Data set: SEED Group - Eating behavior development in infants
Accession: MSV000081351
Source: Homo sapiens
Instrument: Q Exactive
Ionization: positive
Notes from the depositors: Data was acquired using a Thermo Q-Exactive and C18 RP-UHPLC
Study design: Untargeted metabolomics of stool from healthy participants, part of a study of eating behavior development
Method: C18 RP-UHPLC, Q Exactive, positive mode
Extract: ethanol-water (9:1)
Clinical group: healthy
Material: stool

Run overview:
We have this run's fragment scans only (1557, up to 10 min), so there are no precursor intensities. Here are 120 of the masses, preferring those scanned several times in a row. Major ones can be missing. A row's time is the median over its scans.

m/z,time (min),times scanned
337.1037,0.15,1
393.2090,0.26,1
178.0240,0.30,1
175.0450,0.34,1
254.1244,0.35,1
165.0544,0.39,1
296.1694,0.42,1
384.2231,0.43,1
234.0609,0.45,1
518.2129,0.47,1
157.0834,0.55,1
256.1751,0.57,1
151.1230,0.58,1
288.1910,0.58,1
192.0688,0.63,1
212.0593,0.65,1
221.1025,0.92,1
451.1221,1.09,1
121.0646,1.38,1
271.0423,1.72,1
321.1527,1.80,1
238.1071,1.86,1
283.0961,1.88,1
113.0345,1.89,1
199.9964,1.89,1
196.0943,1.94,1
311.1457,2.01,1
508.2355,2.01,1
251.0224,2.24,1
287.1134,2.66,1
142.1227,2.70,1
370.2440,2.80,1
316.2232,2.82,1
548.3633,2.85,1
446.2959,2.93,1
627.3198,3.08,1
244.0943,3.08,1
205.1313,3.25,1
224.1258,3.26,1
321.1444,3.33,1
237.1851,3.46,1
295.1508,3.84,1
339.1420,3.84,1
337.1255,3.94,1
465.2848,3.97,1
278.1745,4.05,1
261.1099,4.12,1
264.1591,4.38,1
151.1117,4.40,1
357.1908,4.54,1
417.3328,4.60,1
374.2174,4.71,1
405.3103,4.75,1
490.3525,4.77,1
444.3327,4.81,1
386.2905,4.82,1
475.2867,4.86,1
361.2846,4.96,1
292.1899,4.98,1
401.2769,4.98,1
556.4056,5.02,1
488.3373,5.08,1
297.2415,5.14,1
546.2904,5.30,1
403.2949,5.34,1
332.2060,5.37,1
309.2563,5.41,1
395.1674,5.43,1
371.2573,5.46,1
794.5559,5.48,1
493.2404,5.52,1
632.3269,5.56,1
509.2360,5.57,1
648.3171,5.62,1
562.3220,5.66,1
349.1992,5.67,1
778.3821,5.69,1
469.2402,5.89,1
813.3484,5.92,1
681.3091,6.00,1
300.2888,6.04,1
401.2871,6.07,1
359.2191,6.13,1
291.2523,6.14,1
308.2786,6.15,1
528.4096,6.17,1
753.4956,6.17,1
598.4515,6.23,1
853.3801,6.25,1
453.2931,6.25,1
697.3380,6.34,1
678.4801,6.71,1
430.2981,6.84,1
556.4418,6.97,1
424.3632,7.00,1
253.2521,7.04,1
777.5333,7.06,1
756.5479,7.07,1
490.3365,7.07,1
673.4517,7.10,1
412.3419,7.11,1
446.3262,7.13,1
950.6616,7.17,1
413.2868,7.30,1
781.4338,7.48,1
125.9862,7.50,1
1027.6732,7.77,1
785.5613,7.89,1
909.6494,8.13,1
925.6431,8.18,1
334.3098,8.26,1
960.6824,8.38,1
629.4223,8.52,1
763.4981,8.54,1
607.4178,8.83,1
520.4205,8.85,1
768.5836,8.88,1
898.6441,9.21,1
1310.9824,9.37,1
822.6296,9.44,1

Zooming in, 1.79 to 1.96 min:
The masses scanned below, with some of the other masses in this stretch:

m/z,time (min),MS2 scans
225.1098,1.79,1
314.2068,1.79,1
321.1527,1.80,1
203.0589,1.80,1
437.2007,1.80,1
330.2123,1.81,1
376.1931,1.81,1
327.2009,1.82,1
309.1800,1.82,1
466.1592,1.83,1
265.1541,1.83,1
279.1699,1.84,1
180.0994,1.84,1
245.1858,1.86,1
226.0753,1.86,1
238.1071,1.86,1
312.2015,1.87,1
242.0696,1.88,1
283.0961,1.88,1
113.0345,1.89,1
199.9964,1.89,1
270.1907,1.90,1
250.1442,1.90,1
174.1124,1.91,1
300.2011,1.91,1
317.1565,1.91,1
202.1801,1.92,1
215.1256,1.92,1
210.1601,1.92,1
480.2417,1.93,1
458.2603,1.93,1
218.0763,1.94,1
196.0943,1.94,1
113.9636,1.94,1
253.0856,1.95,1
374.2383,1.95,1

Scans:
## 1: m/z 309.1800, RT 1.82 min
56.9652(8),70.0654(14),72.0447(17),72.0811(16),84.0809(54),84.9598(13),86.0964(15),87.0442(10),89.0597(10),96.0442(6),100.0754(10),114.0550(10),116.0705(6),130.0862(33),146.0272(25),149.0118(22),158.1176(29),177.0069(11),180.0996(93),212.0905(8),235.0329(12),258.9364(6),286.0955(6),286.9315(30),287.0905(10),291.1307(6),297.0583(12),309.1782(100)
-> Low-mass fragments fit 158.1176 C8H16NO2+, 130.0862 C6H12NO2+, 116.0705 C5H10NO2+, 114.0550 C5H8NO2+, 89.0597 C4H9O2+, 87.0442 C4H7O2+, 86.0964 C5H12N+, 84.0809 C5H10N+, 72.0811 C4H10N+, 72.0447 C3H6NO+, 70.0654 C4H8N+. Possible markers: 86.0964 (leucine or isoleucine immonium), 84.0809 (lysine or pipecolate immonium), 70.0654 (proline immonium).

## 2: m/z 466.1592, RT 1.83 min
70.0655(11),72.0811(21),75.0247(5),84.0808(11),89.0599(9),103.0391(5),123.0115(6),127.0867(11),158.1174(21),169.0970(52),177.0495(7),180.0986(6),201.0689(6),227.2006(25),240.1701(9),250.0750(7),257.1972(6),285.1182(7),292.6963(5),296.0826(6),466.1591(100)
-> Low-mass fragments fit 127.0867 C6H11N2O+, 103.0391 C4H7O3+, 89.0599 C4H9O2+, 84.0808 C5H10N+, 72.0811 C4H10N+, 70.0655 C4H8N+. Possible markers: 89.0599 (polyethylene glycol unit), 84.0808 (lysine or pipecolate immonium), 70.0655 (proline immonium).

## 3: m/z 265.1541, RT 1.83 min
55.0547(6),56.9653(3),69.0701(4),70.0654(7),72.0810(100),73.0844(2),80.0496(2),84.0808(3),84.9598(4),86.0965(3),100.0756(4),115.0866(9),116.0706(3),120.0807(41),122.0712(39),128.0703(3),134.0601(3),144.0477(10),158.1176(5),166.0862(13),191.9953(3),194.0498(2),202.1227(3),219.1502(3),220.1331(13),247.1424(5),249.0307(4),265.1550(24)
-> Likely Valylphenylalanine, CC(C)C(N)C(=O)NC(Cc1ccccc1)C(=O)O or a close isomer (C14H20N2O3, [M+H]+). Class: Carboxylic acids and derivatives.
Fragment ions: m/z 265.1550 C14H21N2O3+ precursor | m/z 220.1331 C13H18NO2+ (loss of CH3NO) | m/z 166.0862 C9H12NO2+ (loss of C5H9NO) | m/z 158.1176 C8H16NO2+ (loss of C6H5NO) | m/z 120.0807 C8H10N+ (loss of C6H11NO3) | m/z 115.0866 C5H11N2O+ (loss of C9H10O2) | m/z 100.0756 C5H10NO+ (loss of C9H11NO2) | m/z 72.0810 C4H10N+ (loss of C10H11NO3) | m/z 70.0654 C4H8N+ (loss of C10H13NO3) | m/z 55.0547 C4H7+

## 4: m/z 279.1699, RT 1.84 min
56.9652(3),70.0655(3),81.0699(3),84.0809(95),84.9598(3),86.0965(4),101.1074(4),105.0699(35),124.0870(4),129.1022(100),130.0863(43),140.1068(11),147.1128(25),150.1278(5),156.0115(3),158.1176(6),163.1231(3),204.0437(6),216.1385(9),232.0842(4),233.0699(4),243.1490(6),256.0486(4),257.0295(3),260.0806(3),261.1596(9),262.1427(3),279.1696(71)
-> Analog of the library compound (NCCCCC(NC(=O)Cc1ccccc1)C(=O)O); mass difference +14.0157, +CH2. Formula C15H22N2O3, [M+H]+. Most simply one more CH2 (methylated form or homolog), position undetermined. The scaffold is a hypothesis.
Fragment ions: m/z 279.1696 C15H23N2O3+ precursor | m/z 262.1427 C15H20NO3+ (loss of NH3) | m/z 261.1596 C15H21N2O2+ (loss of H2O) | m/z 243.1490 C15H19N2O+ (loss of 2 H2O) | m/z 216.1385 C14H18NO+ (loss of CH5NO2) | m/z 147.1128 C6H15N2O2+ (loss of C9H8O) | m/z 130.0863 C6H12NO2+ (loss of C9H11NO) | m/z 129.1022 C6H13N2O+ (loss of C9H10O2) | m/z 105.0699 C8H9+ (loss of C7H14N2O3) | m/z 101.1074 C5H13N2+ (loss of C10H10O3) | m/z 84.0809 C5H10N+ (loss of C10H13NO3) | m/z 81.0699 C6H9+ (loss of C9H14N2O3) | m/z 70.0655 C4H8N+

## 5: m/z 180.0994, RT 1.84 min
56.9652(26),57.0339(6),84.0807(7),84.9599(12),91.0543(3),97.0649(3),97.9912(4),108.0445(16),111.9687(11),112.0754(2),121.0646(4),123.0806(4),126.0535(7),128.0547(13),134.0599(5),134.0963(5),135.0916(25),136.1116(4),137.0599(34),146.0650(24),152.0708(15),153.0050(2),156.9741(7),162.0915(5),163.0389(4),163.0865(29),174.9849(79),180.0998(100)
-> Tentative composition C8H15NNaO2+. Another ion of the same compound would help confirm this. Some main peaks are unassigned, so the spectrum may be mixed.

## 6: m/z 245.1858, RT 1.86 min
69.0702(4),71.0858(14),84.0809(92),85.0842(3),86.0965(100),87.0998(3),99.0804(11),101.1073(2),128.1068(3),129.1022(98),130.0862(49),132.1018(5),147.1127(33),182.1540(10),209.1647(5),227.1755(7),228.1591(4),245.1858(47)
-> [M+H]+ of C12H24N2O3; best candidate, uncertain: 6-amino-2-(hexanoylamino)hexanoic acid, CCCCCC(=O)NC(CCCCN)C(=O)O. Class: Carboxylic acids and derivatives.
Chance of each structure for C12H24N2O3 [M+H]+: 6-amino-2-(hexanoylamino)hexanoic acid, CCCCCC(=O)NC(CCCCN)C(=O)O (62%) | 2-amino-6-(hexanoylamino)hexanoic acid, CCCCCC(=O)NCCCCC(N)C(=O)O (5%) | something else (33%)
Fragment ions: m/z 245.1858 C12H25N2O3+ precursor | m/z 228.1591 C12H22NO3+ (loss of NH3) | m/z 227.1755 C12H23N2O2+ (loss of H2O) | m/z 209.1647 C12H21N2O+ (loss of 2 H2O) | m/z 182.1540 C11H20NO+ (loss of CH5NO2) | m/z 147.1127 C6H15N2O2+ (loss of C6H10O) | m/z 132.1018 C6H14NO2+ (loss of C6H11NO) | m/z 130.0862 C6H12NO2+ (loss of C6H13NO) | m/z 129.1022 C6H13N2O+ (loss of C6H12O2) | m/z 99.0804 C6H11O+ (loss of C6H14N2O2) | m/z 86.0965 C5H12N+ (loss of C7H13NO3) | m/z 84.0809 C5H10N+ (loss of C7H15NO3) | m/z 71.0858 C5H11+ (loss of C7H14N2O3) | m/z 69.0702 C5H9+ (loss of C7H16N2O3)

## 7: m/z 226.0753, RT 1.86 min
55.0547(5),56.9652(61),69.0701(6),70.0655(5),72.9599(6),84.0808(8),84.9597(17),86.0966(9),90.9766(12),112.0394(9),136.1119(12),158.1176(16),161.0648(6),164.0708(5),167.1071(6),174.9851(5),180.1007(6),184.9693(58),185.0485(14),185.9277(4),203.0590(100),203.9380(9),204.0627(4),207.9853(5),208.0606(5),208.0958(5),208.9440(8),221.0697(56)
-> Low-mass fragments fit 86.0966 C5H12N+, 84.0808 C5H10N+, 69.0701 C5H9+.

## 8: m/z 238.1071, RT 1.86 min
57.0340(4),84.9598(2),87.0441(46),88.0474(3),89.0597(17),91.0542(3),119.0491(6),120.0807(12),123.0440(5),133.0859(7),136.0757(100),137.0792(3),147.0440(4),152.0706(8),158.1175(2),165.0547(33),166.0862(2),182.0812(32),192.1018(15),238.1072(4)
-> C12H15NO4, [M+H]+, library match (level 2). SMILES CCC(=O)NC(Cc1ccc(O)cc1)C(=O)O.
Fragment ions: m/z 238.1072 C12H16NO4+ precursor | m/z 192.1018 C11H14NO2+ (loss of CH2O2) | m/z 182.0812 C9H12NO3+ (*NC(Cc1ccc(O)cc1)C(=O)O) | m/z 165.0547 C9H9O3+ (*C(Cc1ccc(O)cc1)C(=O)O) | m/z 147.0440 C9H7O2+ (loss of C3H9NO2) | m/z 136.0757 C8H10NO+ tyrosine immonium | m/z 123.0440 C7H7O2+ (loss of C5H9NO2) | m/z 120.0807 C8H10N+ phenylalanine immonium | m/z 119.0491 C8H7O+ (loss of C4H9NO3) | m/z 91.0542 C7H7+ benzyl/tropylium | m/z 89.0597 C4H9O2+ (loss of C8H7NO2) | m/z 87.0441 C4H7O2+ (loss of C8H9NO2) | m/z 57.0340 C3H5O+ (loss of C9H11NO3)

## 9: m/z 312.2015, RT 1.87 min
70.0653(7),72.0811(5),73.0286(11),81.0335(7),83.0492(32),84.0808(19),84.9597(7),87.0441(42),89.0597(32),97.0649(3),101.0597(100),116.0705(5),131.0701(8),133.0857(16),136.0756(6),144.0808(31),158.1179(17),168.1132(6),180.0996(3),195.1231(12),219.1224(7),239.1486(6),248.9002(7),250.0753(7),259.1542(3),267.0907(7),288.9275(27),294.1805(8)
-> The ion is C13H30NO7+. A better scan would help confirm this.
Fragment ions: m/z 239.1486 C10H23O6+ (loss of C3H7NO) | m/z 219.1224 C10H19O5+ | m/z 195.1231 C8H19O5+ (loss of C5H11NO2) | m/z 158.1179 C8H16NO2+ | m/z 131.0701 C6H11O3+ | m/z 101.0597 C5H9O2+ | m/z 89.0597 C4H9O2+ | m/z 87.0441 C4H7O2+ | m/z 83.0492 C5H7O+ | m/z 81.0335 C5H5O+ | m/z 73.0286 C3H5O2+

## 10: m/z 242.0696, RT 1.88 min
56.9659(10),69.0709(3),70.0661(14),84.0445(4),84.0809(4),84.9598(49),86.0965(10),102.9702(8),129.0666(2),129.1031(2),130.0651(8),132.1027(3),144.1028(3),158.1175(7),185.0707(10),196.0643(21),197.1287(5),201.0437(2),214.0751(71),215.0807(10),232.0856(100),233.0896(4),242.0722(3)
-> Losses from the precursor: CO to 214.0751, CH2O2 to 196.0643. Low-mass fragments fit 130.0651 C9H8N+, 86.0965 C5H12N+.

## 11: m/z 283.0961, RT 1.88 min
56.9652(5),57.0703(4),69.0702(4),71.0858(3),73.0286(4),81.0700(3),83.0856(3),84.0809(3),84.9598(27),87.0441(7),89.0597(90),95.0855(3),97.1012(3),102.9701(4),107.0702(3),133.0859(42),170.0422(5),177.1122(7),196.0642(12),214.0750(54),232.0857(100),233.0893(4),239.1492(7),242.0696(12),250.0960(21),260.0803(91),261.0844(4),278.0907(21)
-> Low-mass fragments fit 89.0597 C4H9O2+, 87.0441 C4H7O2+. Possible markers: 89.0597 (polyethylene glycol unit).

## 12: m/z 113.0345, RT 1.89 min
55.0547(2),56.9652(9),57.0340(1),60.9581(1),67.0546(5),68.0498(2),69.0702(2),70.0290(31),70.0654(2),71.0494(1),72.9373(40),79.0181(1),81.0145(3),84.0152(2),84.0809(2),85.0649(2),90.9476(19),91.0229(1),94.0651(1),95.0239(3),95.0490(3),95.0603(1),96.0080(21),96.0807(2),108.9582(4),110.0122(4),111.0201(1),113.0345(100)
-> The ion is C4H5N2O2+.

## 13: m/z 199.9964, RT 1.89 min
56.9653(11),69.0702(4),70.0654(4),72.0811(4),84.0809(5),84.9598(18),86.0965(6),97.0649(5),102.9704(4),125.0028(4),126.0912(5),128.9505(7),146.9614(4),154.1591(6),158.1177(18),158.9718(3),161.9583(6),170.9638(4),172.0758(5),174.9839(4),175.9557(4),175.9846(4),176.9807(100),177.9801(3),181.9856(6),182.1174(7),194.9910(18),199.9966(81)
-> Reads as inorganic or metal-containing ion.

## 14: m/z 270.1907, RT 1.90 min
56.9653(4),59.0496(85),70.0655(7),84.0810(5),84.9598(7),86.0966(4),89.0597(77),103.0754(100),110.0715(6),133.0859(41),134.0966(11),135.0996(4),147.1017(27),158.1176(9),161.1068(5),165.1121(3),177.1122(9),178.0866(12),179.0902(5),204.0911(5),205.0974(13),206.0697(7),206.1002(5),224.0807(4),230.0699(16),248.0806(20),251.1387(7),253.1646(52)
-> [M+NH4]+ of C11H24O6, probably 2,5,8,11,14-Pentaoxahexadecan-16-ol, COCCOCCOCCOCCOCCO. Class: Organooxygen compounds.
Chance of each structure for C11H24O6 [M+NH4]+: 2,5,8,11,14-Pentaoxahexadecan-16-ol, COCCOCCOCCOCCOCCO (88%) | something else (12%)
Fragment ions: m/z 253.1646 C11H25O6+ (loss of NH3) | m/z 177.1122 C8H17O4+ | m/z 158.1176 C8H16NO2+ | m/z 147.1017 C7H15O3+ (*CCOCCOCCOC) | m/z 103.0754 C5H11O2+ (*CCOCCOC) | m/z 89.0597 C4H9O2+ | m/z 59.0496 C3H7O+

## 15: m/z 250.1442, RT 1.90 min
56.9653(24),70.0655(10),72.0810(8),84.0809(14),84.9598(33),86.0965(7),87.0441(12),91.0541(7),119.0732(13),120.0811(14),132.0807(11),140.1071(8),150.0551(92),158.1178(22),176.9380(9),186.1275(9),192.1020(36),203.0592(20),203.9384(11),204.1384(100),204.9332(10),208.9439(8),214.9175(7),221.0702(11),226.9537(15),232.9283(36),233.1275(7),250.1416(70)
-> Candidate ion formulas, none certain: C14H20NO3+, score 0.84. The first would be C14H19NO3 as [M+H]+. Assuming C14H20NO3+: fragments: 204.1384 C13H18NO+, 192.1020 C11H14NO2+, 186.1275 C13H16N+, 158.1178 C8H16NO2+, 150.0551 C8H8NO2+, 140.1071 C8H14NO+, 132.0807 C9H10N+, 120.0811 C8H10N+, 91.0541 C7H7+, 87.0441 C4H7O2+, 86.0965 C5H12N+, 84.0809 C5H10N+, 72.0810 C4H10N+, 70.0655 C4H8N+. Losses from the precursor: CH2O2 to 204.1384.

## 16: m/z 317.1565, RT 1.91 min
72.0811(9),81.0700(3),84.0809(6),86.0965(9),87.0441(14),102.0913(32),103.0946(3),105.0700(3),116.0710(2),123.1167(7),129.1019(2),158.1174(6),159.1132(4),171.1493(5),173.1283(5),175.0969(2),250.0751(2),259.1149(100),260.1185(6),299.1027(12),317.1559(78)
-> C13H26NaO7+; most likely C13H26O7 as [M+Na]+. No structure assigned. Another ion of the same compound would help confirm this.
Fragment ions: m/z 317.1559 C13H26NaO7+ precursor | m/z 259.1149 C10H20NaO6+ (loss of C3H6O) | m/z 123.1167 C9H15+ | m/z 87.0441 C4H7O2+

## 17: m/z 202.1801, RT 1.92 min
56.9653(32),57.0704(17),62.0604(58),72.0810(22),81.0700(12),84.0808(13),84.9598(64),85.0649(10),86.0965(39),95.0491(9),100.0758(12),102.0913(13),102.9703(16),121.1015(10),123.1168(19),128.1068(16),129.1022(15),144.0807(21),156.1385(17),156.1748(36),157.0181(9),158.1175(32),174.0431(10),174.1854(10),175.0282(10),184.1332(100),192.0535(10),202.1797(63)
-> C11H24NO2+; most likely C11H23NO2 as [M+H]+. No structure assigned.
Chance of each structure for C11H23NO2 [M+H]+: 4-Hydroxy-1-(2-hydroxyethyl)-2,2,6,6-tetramethylpiperidine, CC1(C)CC(O)CC(C)(C)N1CCO (16%) | N-(2-hydroxyethyl)nonanamide, CCCCCCCCC(=O)NCCO (7%) | something else (77%)
Fragment ions: m/z 202.1797 C11H24NO2+ precursor | m/z 174.1854 C10H24NO+ (loss of CO) | m/z 158.1175 C8H16NO2+ (loss of C3H8) | m/z 156.1748 C10H22N+ (loss of CH2O2) | m/z 156.1385 C9H18NO+ (loss of C2H6O) | m/z 128.1068 C7H14NO+ (loss of C4H10O) | m/z 123.1168 C9H15+ | m/z 121.1015 C9H13+ | m/z 102.0913 C5H12NO+ (loss of C6H12O) | m/z 100.0758 C5H10NO+ (loss of C6H14O) | m/z 95.0491 C6H7O+ | m/z 86.0965 C5H12N+ (loss of C6H12O2) | m/z 85.0649 C5H9O+ (loss of C6H15NO) | m/z 84.0808 C5H10N+ (loss of C6H14O2) | m/z 81.0700 C6H9+ | m/z 72.0810 C4H10N+ (loss of C7H14O2) | m/z 62.0604 C2H8NO+ (loss of C9H16O) | m/z 57.0704 C4H9+ (loss of C7H15NO2)

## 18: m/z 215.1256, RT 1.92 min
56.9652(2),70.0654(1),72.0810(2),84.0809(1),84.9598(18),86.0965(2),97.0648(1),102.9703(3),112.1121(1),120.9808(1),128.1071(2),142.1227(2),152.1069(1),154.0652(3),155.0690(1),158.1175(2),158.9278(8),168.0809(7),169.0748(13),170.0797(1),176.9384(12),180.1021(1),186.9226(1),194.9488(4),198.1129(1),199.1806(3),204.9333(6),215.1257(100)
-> Reads as inorganic or metal-containing ion. A better scan would help confirm this.

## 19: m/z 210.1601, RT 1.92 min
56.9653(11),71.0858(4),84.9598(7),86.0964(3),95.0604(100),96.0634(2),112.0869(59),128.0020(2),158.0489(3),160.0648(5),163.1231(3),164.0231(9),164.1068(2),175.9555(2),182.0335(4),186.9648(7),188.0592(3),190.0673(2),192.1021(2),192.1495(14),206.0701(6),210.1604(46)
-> C11H20N3O+; most likely C11H19N3O as [M+H]+. No structure assigned. Class: Fatty Acyls.
Fragment ions: m/z 210.1604 C11H20N3O+ precursor | m/z 192.1495 C11H18N3+ (loss of H2O) | m/z 112.0869 C5H10N3+ (loss of C6H10O) | m/z 95.0604 C5H7N2+ (loss of C6H13NO) | m/z 71.0858 C5H11+ (loss of C6H9N3O)

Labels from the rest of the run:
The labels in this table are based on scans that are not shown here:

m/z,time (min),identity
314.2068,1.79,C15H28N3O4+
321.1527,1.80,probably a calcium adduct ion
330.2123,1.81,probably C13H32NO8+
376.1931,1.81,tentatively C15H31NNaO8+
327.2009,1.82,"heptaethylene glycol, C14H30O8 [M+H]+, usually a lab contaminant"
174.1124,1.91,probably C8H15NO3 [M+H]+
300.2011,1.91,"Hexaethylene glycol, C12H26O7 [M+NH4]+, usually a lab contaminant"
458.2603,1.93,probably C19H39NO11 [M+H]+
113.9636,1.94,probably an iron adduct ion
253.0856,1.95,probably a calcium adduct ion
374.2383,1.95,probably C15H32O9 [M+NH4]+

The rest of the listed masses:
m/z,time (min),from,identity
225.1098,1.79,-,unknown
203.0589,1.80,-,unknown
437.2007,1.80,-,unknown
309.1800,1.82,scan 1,unknown
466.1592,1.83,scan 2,unknown
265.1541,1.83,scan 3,"likely Valylphenylalanine or an isomer, C14H20N2O3 [M+H]+"
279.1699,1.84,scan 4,probably C15H22N2O3 [M+H]+
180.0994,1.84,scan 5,tentatively C8H15NNaO2+ (the spectrum may be mixed)
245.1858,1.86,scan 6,"tentatively 6-amino-2-(hexanoylamino)hexanoic acid, C12H24N2O3 [M+H]+"
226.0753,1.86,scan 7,unknown
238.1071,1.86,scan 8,"putatively CCC(=O)NC(Cc1ccc(O)cc1)C(=O)O, C12H15NO4 [M+H]+"
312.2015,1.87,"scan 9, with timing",probably [M+NH4]+ of the molecule that gives 317.1565 (C13H26O7)
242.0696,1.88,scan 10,unknown
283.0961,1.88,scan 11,unknown
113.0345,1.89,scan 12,probably C4H5N2O2+
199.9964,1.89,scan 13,probably an inorganic or metal-containing ion
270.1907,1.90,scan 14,"likely 2,5,8,11,14-Pentaoxahexadecan-16-ol, C11H24O6 [M+NH4]+, usually a lab contaminant"
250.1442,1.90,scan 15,unknown
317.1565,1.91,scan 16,probably C13H26O7 [M+Na]+
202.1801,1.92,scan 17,probably C11H23NO2 [M+H]+
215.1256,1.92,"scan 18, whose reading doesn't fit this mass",unknown
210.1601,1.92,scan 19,probably C11H19N3O [M+H]+
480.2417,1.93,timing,probably [M+Na]+ of the molecule that gives 458.2603 (C19H39NO11)
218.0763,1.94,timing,probably [M+2Na-H]+ of the molecule that gives 174.1124 (C8H15NO3)
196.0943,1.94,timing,probably [M+Na]+ of the molecule that gives 174.1124 (C8H15NO3)

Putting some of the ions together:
- At 1.91 min, 3 masses probably come from one molecule, C8H15NO3: 174.1124 [M+H]+, 196.0943 [M+Na]+ and 218.0763 [M+2Na-H]+.
- At 1.91 min, 2 masses probably come from one molecule, C13H26O7: 317.1565 [M+Na]+ and 312.2015 [M+NH4]+.
- At 1.93 min, 2 masses probably come from one molecule, C19H39NO11: 458.2603 [M+H]+ and 480.2417 [M+Na]+.